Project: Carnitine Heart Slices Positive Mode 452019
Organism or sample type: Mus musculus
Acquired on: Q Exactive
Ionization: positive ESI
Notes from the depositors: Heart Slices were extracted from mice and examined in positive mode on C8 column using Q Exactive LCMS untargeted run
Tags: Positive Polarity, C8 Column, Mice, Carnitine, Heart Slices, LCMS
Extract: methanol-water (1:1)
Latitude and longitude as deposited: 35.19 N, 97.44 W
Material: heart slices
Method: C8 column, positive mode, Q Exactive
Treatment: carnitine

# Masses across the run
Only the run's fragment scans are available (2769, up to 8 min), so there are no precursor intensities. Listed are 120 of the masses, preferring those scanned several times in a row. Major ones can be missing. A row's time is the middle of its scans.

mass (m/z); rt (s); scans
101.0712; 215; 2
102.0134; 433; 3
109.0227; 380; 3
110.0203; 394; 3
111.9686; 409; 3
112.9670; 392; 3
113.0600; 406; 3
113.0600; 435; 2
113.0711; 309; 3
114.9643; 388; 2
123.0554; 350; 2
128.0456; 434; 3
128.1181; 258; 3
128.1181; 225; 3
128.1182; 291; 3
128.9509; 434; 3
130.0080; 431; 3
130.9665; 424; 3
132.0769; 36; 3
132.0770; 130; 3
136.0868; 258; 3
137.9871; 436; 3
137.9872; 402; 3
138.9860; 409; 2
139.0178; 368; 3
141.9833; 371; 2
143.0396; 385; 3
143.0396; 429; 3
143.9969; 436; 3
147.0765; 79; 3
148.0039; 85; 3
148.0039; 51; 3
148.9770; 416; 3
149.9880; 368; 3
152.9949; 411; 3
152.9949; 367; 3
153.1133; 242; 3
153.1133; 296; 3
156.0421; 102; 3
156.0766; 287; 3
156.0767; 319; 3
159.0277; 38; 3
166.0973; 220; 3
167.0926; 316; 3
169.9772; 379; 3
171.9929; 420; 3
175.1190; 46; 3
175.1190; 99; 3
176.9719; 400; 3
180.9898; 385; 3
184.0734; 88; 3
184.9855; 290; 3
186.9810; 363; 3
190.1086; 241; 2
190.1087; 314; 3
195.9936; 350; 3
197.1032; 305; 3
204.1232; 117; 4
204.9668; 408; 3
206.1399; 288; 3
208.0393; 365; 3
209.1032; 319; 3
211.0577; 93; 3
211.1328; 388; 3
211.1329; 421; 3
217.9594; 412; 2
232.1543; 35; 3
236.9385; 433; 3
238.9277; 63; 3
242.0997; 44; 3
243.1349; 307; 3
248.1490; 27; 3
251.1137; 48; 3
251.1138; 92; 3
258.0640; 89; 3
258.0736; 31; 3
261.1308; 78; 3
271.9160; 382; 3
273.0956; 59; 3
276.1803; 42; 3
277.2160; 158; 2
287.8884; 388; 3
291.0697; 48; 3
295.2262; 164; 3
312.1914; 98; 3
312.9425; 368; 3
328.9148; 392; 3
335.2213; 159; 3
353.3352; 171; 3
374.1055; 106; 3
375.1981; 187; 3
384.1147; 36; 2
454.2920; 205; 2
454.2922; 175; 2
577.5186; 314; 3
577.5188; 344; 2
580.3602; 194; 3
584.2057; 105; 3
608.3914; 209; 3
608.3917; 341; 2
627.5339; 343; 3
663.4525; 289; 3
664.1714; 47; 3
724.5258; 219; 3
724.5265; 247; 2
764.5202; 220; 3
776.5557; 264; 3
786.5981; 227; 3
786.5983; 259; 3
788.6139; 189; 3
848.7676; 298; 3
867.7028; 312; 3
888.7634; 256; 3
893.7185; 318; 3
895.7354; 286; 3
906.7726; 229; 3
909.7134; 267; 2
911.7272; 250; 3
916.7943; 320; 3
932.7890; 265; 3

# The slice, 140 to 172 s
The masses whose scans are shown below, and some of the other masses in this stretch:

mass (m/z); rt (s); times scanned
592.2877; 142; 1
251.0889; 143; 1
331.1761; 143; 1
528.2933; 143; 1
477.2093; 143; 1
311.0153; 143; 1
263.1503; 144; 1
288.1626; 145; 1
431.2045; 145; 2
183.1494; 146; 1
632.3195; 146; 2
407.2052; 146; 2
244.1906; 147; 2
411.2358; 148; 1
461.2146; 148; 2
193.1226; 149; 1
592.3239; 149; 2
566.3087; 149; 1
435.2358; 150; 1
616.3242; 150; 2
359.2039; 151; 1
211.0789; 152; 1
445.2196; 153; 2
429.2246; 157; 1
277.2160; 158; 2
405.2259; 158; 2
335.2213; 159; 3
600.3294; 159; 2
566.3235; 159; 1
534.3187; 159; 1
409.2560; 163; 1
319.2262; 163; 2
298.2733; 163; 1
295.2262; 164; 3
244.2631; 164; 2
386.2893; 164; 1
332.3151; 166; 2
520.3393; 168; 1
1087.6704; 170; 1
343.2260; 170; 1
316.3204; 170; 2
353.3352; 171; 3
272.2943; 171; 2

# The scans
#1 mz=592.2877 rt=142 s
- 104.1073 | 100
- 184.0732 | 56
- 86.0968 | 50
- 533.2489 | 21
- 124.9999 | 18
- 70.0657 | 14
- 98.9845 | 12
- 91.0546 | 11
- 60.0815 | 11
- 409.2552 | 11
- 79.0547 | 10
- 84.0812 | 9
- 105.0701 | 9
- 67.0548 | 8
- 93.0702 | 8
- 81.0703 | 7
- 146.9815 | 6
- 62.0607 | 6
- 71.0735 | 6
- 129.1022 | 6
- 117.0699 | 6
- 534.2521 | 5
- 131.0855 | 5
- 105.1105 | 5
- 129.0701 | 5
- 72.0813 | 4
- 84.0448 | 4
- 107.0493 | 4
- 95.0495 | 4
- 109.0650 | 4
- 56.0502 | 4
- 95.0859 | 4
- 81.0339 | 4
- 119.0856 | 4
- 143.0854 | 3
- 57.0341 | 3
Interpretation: Low-mass fragments fit 131.0855 C10H11+, 117.0699 C9H9+, 105.0701 C8H9+, 104.1073 C5H14NO+, 93.0702 C7H9+, 91.0546 C7H7+, 86.0968 C5H12N+, 84.0812 C5H10N+, 81.0703 C6H9+, 79.0547 C6H7+, 70.0657 C4H8N+, 67.0548 C5H7+, 62.0607 C2H8NO+, 60.0815 C3H10N+. Candidate ion formulas, none certain: C32H43NNaO8+, score 0.14. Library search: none.

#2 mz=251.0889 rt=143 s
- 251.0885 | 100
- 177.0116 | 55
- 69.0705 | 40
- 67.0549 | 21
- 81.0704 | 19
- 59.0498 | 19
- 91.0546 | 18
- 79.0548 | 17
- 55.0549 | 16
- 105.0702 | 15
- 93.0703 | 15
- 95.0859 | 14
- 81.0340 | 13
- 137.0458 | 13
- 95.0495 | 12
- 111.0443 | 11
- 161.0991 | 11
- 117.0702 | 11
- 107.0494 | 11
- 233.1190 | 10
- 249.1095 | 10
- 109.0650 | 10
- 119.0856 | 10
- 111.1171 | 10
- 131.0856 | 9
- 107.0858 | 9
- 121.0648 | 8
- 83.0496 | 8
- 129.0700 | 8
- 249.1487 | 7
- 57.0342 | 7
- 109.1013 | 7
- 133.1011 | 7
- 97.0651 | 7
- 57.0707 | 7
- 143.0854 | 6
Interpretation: Best ion formula, uncertain: C11H16NaO5+. Another ion of the same compound would help confirm this.
Fragment ions:
- 55.0549 = C4H7+
- 57.0342 = C3H5O+
- 57.0707 = C4H9+
- 59.0498 = C3H7O+
- 67.0549 = C5H7+
- 69.0705 = C5H9+
- 79.0548 = C6H7+
- 81.0340 = C5H5O+
- 81.0704 = C6H9+
- 83.0496 = C5H7O+
- 91.0546 = C7H7+
- 93.0703 = C7H9+
- 95.0495 = C6H7O+
- 95.0859 = C7H11+
- 97.0651 = C6H9O+
- 105.0702 = C8H9+
- 107.0494 = C7H7O+
- 107.0858 = C8H11+
- 109.0650 = C7H9O+
- 109.1013 = C8H13+
- 111.0443 = C6H7O2+
- 111.1171 = C8H15+
- 117.0702 = C9H9+
- 119.0856 = C9H11+
- 121.0648 = C8H9O+
- 129.0700 = C10H9+
- 131.0856 = C10H11+
- 133.1011 = C10H13+
- 137.0458 = C4H9O5+
- 251.0885 = C11H16NaO5+ (precursor)

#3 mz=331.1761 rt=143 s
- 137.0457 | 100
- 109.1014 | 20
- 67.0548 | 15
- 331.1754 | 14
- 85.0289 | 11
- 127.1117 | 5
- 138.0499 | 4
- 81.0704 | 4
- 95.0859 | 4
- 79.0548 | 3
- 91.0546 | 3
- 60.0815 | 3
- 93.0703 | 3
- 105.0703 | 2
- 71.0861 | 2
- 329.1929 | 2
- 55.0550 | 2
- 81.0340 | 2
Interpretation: Candidate ion formulas, none certain: C17H23N4O3+, score 0.55. If right, neutral C17H22N4O3, [M+H]+. Under C17H23N4O3+: assigned product ions: 137.0457 C5H5N4O+, 127.1117 C8H15O+, 109.1014 C8H13+, 85.0289 C4H5O2+, 67.0548 C5H7+. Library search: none.

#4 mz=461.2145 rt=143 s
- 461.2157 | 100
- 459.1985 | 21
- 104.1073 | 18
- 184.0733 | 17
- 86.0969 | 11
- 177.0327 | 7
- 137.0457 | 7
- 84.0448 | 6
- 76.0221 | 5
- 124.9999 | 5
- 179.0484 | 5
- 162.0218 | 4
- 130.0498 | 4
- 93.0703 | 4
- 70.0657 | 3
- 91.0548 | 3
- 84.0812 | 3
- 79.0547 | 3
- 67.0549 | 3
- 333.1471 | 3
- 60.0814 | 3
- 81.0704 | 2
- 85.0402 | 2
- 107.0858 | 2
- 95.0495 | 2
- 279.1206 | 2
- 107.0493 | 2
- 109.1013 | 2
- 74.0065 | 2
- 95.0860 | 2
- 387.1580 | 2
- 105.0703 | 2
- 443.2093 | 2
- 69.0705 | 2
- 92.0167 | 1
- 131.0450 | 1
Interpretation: Low-mass fragments fit 130.0498 C5H8NO3+, 109.1013 C8H13+, 107.0858 C8H11+, 107.0493 C7H7O+, 105.0703 C8H9+, 104.1073 C5H14NO+, 95.0860 C7H11+, 95.0495 C6H7O+, 93.0703 C7H9+, 91.0548 C7H7+, 86.0969 C5H12N+, 85.0402 C3H5N2O+, 84.0812 C5H10N+, 84.0448 C4H6NO+, 81.0704 C6H9+, 79.0547 C6H7+, 70.0657 C4H8N+, 69.0705 C5H9+, 67.0549 C5H7+, 60.0814 C3H10N+. Formula: undetermined. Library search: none.

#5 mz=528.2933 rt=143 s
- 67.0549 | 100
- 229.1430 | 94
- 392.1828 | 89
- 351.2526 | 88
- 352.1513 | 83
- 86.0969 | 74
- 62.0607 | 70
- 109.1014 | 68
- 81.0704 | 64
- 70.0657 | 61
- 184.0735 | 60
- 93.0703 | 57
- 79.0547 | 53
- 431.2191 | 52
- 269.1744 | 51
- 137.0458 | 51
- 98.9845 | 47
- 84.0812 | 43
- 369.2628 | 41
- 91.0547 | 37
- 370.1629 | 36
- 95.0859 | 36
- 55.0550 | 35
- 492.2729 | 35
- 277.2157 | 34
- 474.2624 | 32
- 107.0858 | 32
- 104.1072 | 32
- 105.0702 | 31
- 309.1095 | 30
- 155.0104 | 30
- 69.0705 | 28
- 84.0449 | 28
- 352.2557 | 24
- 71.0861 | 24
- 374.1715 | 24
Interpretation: Losses from the precursor: 2 H2O to 492.2729, 3 H2O to 474.2624. Low-mass fragments fit 109.1014 C8H13+, 107.0858 C8H11+, 105.0702 C8H9+, 104.1072 C5H14NO+, 95.0859 C7H11+, 93.0703 C7H9+, 91.0547 C7H7+, 86.0969 C5H12N+, 84.0812 C5H10N+, 84.0449 C4H6NO+, 81.0704 C6H9+, 79.0547 C6H7+, 71.0861 C5H11+, 70.0657 C4H8N+, 69.0705 C5H9+, 67.0549 C5H7+, 62.0607 C2H8NO+, 55.0550 C4H7+. Candidate ion formulas, none certain: C28H43NNaO7+, score 0.12. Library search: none.

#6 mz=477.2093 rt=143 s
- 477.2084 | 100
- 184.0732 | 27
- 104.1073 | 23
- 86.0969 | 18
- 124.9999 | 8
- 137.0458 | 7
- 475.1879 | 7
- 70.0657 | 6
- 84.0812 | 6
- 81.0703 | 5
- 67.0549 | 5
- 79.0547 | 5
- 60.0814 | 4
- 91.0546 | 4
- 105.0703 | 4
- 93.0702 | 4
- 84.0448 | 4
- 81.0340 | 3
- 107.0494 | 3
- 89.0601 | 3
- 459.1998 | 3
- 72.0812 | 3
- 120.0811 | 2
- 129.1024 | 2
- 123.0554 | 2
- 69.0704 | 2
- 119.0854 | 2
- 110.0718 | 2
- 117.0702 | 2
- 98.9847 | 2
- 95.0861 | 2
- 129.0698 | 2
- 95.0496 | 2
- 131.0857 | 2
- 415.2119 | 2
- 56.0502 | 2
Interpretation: Losses from the precursor: H2O to 459.1998. Low-mass fragments fit 131.0857 C10H11+, 129.1024 C6H13N2O+, 129.0698 C10H9+, 123.0554 C6H7N2O+, 120.0811 C8H10N+, 119.0854 C9H11+, 117.0702 C9H9+, 107.0494 C7H7O+, 105.0703 C8H9+, 104.1073 C5H14NO+, 95.0861 C7H11+, 95.0496 C6H7O+, 93.0702 C7H9+, 91.0546 C7H7+, 89.0601 C4H9O2+, 86.0969 C5H12N+, 84.0812 C5H10N+, 84.0448 C4H6NO+, 81.0703 C6H9+, 81.0340 C5H5O+, 79.0547 C6H7+, 72.0812 C4H10N+, 70.0657 C4H8N+, 69.0704 C5H9+, 67.0549 C5H7+, 60.0814 C3H10N+, 56.0502 C3H6N+. Formula: undetermined. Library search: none.

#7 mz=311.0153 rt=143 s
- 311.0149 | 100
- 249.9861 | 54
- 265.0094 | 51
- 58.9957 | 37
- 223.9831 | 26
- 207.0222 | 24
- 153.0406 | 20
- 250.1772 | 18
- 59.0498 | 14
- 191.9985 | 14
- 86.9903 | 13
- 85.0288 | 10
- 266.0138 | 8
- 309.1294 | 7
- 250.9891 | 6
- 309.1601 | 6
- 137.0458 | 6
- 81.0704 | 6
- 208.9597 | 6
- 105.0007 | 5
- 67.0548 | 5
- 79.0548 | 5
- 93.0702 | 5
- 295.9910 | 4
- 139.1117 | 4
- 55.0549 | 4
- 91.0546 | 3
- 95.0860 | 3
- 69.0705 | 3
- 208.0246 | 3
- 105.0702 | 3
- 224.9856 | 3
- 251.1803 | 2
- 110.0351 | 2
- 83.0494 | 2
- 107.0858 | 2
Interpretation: Ion C12H11N2O4S2+, likely [M+H]+ of C12H10N2O4S2; structure open. Likely class: Carboxylic acids and derivatives. A better scan would help confirm this.
Fragment ions:
- 55.0549 = C4H7+
- 58.9957 = C2H3S+
- 67.0548 = C5H7+
- 79.0548 = C6H7+
- 83.0494 = C5H7O+
- 85.0288 = C4H5O2+
- 86.9903 = C3H3OS+
- 91.0546 = C7H7+
- 105.0007 = C3H5O2S+
- 105.0702 = C8H9+
- 207.0222 = C9H7N2O2S+
- 223.9831 = C9H6NO2S2+ (C3H5NO2 lost)
- 249.9861 = C10H6N2O2S2+•
- 311.0149 = C12H11N2O4S2+ (precursor)

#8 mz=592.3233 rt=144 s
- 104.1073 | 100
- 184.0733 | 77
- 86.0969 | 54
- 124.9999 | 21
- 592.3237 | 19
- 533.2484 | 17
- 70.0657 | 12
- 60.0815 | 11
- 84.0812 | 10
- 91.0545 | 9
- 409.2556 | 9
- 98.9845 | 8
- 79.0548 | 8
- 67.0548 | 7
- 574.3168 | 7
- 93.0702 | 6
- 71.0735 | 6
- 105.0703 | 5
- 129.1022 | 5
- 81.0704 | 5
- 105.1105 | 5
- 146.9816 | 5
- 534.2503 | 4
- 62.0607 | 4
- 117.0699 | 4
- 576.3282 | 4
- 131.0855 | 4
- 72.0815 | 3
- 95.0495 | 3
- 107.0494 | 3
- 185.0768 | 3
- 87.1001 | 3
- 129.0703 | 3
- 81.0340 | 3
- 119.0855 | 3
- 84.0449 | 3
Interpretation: [M+H]+ of C28H50NO10P; a weak lead is 2-(prostaglandin H2)-glycero-3-phosphocholine, CCCCCC(O)C=CC1C2CC(OO2)C1CC=CCCCC(=O)OC(CO)COP(=O)([O-])OCC[N+](C)(C)C or something close to it. Likely class: Fatty Acyls.
Candidates for C28H50NO10P [M+H]+, with the chance of each:
- 2-(prostaglandin H2)-glycero-3-phosphocholine, CCCCCC(O)C=CC1C2CC(OO2)C1CC=CCCCC(=O)OC(CO)COP(=O)([O-])OCC[N+](C)(C)C: 16%
- 2-(prostaglandin E2)-glycero-3-phosphocholine, CCCCCC(O)C=CC1C(O)CC(=O)C1CC=CCCCC(=O)OC(CO)COP(=O)([O-])OCC[N+](C)(C)C: 12%
- not listed: 72%
Fragment ions:
- 60.0815 = C3H10N+
- 62.0607 = C2H8NO+
- 67.0548 = C5H7+
- 70.0657 = C4H8N+
- 79.0548 = C6H7+
- 81.0704 = C6H9+
- 84.0812 = C5H10N+
- 86.0969 = C5H12N+
- 91.0545 = C7H7+
- 93.0702 = C7H9+
- 98.9845 = H4O4P+
- 104.1073 = C5H14NO+
- 105.0703 = C8H9+
- 124.9999 = C2H6O4P+
- 184.0733 = C5H15NO4P+
- 574.3168 = C28H49NO9P+ (H2O lost)
- 592.3237 = C28H51NO10P+ (precursor)

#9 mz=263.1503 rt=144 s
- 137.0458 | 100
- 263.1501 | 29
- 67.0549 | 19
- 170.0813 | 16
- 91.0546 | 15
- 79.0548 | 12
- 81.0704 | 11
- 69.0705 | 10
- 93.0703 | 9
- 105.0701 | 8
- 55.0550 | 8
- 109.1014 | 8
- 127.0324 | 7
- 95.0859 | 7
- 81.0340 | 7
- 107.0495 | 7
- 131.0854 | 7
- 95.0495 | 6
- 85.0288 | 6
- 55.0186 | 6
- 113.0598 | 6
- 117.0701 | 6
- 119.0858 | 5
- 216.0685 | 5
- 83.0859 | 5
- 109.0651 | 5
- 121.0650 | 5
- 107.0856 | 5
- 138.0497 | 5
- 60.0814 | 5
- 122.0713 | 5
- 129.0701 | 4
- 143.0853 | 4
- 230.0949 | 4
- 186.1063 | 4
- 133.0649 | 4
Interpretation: Best ion formula, uncertain: C13H19N4O2+.
Fragment ions:
- 55.0186 = C3H3O+
- 55.0550 = C4H7+
- 60.0814 = C3H10N+
- 67.0549 = C5H7+
- 69.0705 = C5H9+
- 79.0548 = C6H7+
- 81.0340 = C5H5O+
- 81.0704 = C6H9+
- 83.0859 = C6H11+
- 85.0288 = C4H5O2+
- 91.0546 = C7H7+
- 93.0703 = C7H9+
- 95.0495 = C6H7O+
- 95.0859 = C7H11+
- 105.0701 = C8H9+
- 107.0495 = C7H7O+
- 107.0856 = C8H11+
- 109.0651 = C7H9O+
- 109.1014 = C8H13+
- 113.0598 = C6H9O2+
- 117.0701 = C9H9+
- 119.0858 = C9H11+
- 121.0650 = C8H9O+
- 122.0713 = C6H8N3+
- 129.0701 = C10H9+
- 131.0854 = C10H11+
- 137.0458 = C5H5N4O+
- 143.0853 = C11H11+
- 263.1501 = C13H19N4O2+ (precursor)

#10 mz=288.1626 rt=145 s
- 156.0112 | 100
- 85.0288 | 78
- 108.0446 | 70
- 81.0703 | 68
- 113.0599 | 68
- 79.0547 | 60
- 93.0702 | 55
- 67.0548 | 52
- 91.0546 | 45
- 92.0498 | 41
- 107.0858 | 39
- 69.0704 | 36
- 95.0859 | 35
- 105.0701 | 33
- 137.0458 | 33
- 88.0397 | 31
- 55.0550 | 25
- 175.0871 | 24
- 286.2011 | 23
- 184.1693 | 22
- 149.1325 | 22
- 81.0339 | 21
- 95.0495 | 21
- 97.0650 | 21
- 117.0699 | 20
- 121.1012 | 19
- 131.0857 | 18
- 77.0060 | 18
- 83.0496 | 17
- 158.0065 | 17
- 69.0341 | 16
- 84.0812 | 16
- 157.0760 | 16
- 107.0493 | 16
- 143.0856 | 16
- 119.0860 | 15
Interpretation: Best ion formula, uncertain: C14H26NO3S+.
Fragment ions:
- 55.0550 = C4H7+
- 67.0548 = C5H7+
- 69.0341 = C4H5O+
- 69.0704 = C5H9+
- 77.0060 = C2H5OS+
- 79.0547 = C6H7+
- 81.0339 = C5H5O+
- 81.0703 = C6H9+
- 83.0496 = C5H7O+
- 84.0812 = C5H10N+
- 85.0288 = C4H5O2+
- 88.0397 = C3H6NO2+
- 91.0546 = C7H7+
- 92.0498 = C6H6N+
- 93.0702 = C7H9+
- 95.0495 = C6H7O+
- 95.0859 = C7H11+
- 97.0650 = C6H9O+
- 105.0701 = C8H9+
- 107.0493 = C7H7O+
- 107.0858 = C8H11+
- 108.0446 = C6H6NO+
- 113.0599 = C6H9O2+
- 117.0699 = C9H9+
- 119.0860 = C9H11+
- 121.1012 = C9H13+
- 131.0857 = C10H11+
- 143.0856 = C11H11+
- 149.1325 = C11H17+
- 156.0112 = C6H6NO2S+
- 184.1693 = C11H22NO+

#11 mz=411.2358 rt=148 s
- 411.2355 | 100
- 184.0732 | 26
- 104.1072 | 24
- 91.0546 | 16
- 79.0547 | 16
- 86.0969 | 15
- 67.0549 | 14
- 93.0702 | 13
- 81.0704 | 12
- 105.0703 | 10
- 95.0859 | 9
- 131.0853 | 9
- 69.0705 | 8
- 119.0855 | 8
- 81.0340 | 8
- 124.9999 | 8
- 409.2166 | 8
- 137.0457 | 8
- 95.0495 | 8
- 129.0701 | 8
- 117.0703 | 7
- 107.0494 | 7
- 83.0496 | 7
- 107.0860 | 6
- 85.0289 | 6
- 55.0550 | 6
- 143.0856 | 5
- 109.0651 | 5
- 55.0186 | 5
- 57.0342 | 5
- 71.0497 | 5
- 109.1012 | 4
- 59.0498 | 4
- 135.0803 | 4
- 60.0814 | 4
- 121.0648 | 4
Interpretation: Low-mass fragments fit 143.0856 C11H11+, 131.0853 C10H11+, 129.0701 C10H9+, 119.0855 C9H11+, 117.0703 C9H9+, 109.1012 C8H13+, 109.0651 C7H9O+, 107.0860 C8H11+, 107.0494 C7H7O+, 105.0703 C8H9+, 104.1072 C5H14NO+, 95.0859 C7H11+, 95.0495 C6H7O+, 93.0702 C7H9+, 91.0546 C7H7+, 86.0969 C5H12N+, 85.0289 C4H5O2+, 83.0496 C5H7O+, 81.0704 C6H9+, 81.0340 C5H5O+, 79.0547 C6H7+, 71.0497 C4H7O+, 69.0705 C5H9+, 67.0549 C5H7+, 60.0814 C3H10N+, 59.0498 C3H7O+, 57.0342 C3H5O+, 55.0550 C4H7+, 55.0186 C3H3O+. Formula: undetermined. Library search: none.

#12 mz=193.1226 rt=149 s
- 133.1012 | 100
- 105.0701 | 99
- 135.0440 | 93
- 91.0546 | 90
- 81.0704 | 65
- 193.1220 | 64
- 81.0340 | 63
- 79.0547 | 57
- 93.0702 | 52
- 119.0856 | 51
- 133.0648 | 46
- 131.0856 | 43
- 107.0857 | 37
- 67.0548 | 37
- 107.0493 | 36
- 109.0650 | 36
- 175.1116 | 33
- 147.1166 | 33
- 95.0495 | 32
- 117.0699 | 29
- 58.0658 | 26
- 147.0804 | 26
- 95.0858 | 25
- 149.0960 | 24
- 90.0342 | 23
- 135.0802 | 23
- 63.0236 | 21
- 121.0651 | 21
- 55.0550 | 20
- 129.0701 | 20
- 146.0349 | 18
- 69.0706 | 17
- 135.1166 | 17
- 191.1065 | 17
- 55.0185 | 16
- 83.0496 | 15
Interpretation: The ion is C12H17O2+.
Fragment ions:
- 55.0185 = C3H3O+
- 55.0550 = C4H7+
- 63.0236 = C5H3+
- 67.0548 = C5H7+
- 69.0706 = C5H9+
- 79.0547 = C6H7+
- 81.0340 = C5H5O+
- 81.0704 = C6H9+
- 83.0496 = C5H7O+
- 91.0546 = C7H7+
- 93.0702 = C7H9+
- 95.0495 = C6H7O+ (C6H10O lost)
- 95.0858 = C7H11+ (C5H6O2 lost)
- 105.0701 = C8H9+ (C4H8O2 lost)
- 107.0493 = C7H7O+ (C5H10O lost)
- 107.0857 = C8H11+ (C4H6O2 lost)
- 109.0650 = C7H9O+ (C5H8O lost)
- 117.0699 = C9H9+ (C3H8O2 lost)
- 119.0856 = C9H11+ (C3H6O2 lost)
- 121.0651 = C8H9O+ (C4H8O lost)
- 129.0701 = C10H9+
- 131.0856 = C10H11+ (C2H6O2 lost)
- 133.0648 = C9H9O+ (C3H8O lost)
- 133.1012 = C10H13+ (C2H4O2 lost)
- 135.0440 = C8H7O2+ (C4H10 lost)
- 135.0802 = C9H11O+ (C3H6O lost)
- 135.1166 = C10H15+ (C2H2O2 lost)
- 147.0804 = C10H11O+ (C2H6O lost)
- 147.1166 = C11H15+ (CH2O2 lost)
- 149.0960 = C10H13O+ (C2H4O lost)
- 175.1116 = C12H15O+ (H2O lost)
- 193.1220 = C12H17O2+ (precursor)

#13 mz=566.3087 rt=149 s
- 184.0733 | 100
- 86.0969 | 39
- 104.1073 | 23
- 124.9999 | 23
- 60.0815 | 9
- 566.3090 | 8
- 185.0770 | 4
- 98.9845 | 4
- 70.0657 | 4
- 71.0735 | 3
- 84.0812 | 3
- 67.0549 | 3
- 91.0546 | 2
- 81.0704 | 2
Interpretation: Low-mass fragments fit 104.1073 C5H14NO+, 86.0969 C5H12N+, 60.0815 C3H10N+. Candidate ion formulas, none certain: C31H45NNaO7+, score 0.09. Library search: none.

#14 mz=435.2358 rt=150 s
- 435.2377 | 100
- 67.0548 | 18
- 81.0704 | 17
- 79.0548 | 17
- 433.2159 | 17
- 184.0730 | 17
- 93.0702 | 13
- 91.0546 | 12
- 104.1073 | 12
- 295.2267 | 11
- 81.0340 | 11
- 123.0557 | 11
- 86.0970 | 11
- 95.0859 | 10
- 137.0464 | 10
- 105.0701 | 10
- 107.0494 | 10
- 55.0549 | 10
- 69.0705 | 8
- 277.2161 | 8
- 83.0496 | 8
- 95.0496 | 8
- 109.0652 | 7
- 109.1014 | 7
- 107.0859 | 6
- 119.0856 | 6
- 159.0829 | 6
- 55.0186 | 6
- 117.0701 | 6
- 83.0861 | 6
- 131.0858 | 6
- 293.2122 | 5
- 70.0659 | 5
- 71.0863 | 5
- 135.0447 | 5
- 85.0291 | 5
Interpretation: Low-mass fragments fit 137.0464 C5H5N4O+, 131.0858 C10H11+, 123.0557 C6H7N2O+, 119.0856 C9H11+, 117.0701 C9H9+, 109.1014 C8H13+, 109.0652 C7H9O+, 107.0859 C8H11+, 107.0494 C7H7O+, 105.0701 C8H9+, 104.1073 C5H14NO+, 95.0859 C7H11+, 95.0496 C6H7O+, 93.0702 C7H9+, 91.0546 C7H7+, 86.0970 C5H12N+, 85.0291 C4H5O2+, 83.0861 C6H11+, 83.0496 C5H7O+, 81.0704 C6H9+, 81.0340 C5H5O+, 79.0548 C6H7+, 71.0863 C5H11+, 70.0659 C4H8N+, 69.0705 C5H9+, 67.0548 C5H7+, 55.0549 C4H7+, 55.0186 C3H3O+. Formula: undetermined. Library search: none.

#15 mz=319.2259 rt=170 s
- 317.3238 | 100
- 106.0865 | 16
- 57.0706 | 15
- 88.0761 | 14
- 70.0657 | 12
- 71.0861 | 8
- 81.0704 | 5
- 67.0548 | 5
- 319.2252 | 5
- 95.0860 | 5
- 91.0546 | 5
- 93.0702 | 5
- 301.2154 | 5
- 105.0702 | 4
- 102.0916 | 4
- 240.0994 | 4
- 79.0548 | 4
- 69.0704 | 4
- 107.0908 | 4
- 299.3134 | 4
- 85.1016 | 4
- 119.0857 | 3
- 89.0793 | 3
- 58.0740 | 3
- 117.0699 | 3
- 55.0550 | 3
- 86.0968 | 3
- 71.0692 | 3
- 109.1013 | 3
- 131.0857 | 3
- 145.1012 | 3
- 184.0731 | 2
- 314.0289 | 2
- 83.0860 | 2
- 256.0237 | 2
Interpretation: Low-mass fragments fit 106.0865 C4H12NO2+, 95.0860 C7H11+, 88.0761 C4H10NO+, 81.0704 C6H9+, 71.0861 C5H11+, 70.0657 C4H8N+, 67.0548 C5H7+, 57.0706 C4H9+. Formula: undetermined. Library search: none.

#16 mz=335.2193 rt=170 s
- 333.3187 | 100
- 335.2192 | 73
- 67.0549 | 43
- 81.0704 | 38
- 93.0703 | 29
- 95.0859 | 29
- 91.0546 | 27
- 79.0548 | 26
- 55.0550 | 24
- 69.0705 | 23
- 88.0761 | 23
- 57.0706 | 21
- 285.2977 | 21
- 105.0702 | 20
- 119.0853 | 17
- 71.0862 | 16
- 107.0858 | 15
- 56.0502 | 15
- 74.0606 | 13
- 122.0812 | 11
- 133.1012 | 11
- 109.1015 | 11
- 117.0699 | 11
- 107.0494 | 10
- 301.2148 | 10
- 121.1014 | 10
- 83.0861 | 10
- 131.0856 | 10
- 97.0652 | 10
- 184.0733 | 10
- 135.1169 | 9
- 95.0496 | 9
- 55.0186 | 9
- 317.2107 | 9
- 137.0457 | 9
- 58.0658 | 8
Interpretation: Ion C18H32NaO4+, likely [M+Na]+ of C18H32O4; structure open.
Fragment ions:
- 55.0186 = C3H3O+
- 55.0550 = C4H7+
- 57.0706 = C4H9+
- 67.0549 = C5H7+
- 69.0705 = C5H9+
- 71.0862 = C5H11+
- 79.0548 = C6H7+
- 81.0704 = C6H9+
- 83.0861 = C6H11+
- 91.0546 = C7H7+
- 93.0703 = C7H9+
- 95.0496 = C6H7O+
- 95.0859 = C7H11+
- 97.0652 = C6H9O+
- 105.0702 = C8H9+
- 107.0494 = C7H7O+
- 107.0858 = C8H11+
- 109.1015 = C8H13+
- 117.0699 = C9H9+
- 119.0853 = C9H11+
- 121.1014 = C9H13+
- 131.0856 = C10H11+
- 133.1012 = C10H13+
- 135.1169 = C10H15+
- 317.2107 = C18H30NaO3+ (H2O lost)
- 335.2192 = C18H32NaO4+ (precursor)

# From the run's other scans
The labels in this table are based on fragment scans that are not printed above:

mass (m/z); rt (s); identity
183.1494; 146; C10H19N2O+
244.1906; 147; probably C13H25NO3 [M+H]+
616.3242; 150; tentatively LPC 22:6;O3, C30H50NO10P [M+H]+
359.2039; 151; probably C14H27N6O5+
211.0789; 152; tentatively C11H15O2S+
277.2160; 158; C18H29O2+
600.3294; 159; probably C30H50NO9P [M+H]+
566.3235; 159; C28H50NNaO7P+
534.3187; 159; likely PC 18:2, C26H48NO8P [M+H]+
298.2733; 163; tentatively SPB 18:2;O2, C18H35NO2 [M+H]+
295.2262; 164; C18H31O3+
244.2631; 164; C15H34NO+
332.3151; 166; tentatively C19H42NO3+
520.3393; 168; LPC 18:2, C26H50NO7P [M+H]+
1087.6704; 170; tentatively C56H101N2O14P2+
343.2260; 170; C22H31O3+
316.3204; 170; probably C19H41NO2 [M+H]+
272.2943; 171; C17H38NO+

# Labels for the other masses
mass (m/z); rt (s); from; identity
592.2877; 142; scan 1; unlabelled
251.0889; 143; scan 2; tentatively C11H16NaO5+
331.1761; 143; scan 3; unlabelled
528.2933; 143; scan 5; unlabelled
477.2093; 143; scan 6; unlabelled
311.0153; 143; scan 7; probably C12H10N2O4S2 [M+H]+
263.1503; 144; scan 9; tentatively C13H19N4O2+
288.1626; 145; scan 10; tentatively C14H26NO3S+
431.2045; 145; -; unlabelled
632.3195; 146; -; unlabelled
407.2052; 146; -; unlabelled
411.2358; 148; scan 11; unlabelled
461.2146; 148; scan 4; unlabelled
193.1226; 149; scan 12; C12H17O2+
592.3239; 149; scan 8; tentatively 2-(prostaglandin H2)-glycero-3-phosphocholine or an isomer, C28H50NO10P [M+H]+
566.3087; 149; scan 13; unlabelled
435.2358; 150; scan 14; unlabelled
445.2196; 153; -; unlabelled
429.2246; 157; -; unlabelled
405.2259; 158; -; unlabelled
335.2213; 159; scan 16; probably C18H32O4 [M+Na]+
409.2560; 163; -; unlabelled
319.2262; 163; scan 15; unlabelled
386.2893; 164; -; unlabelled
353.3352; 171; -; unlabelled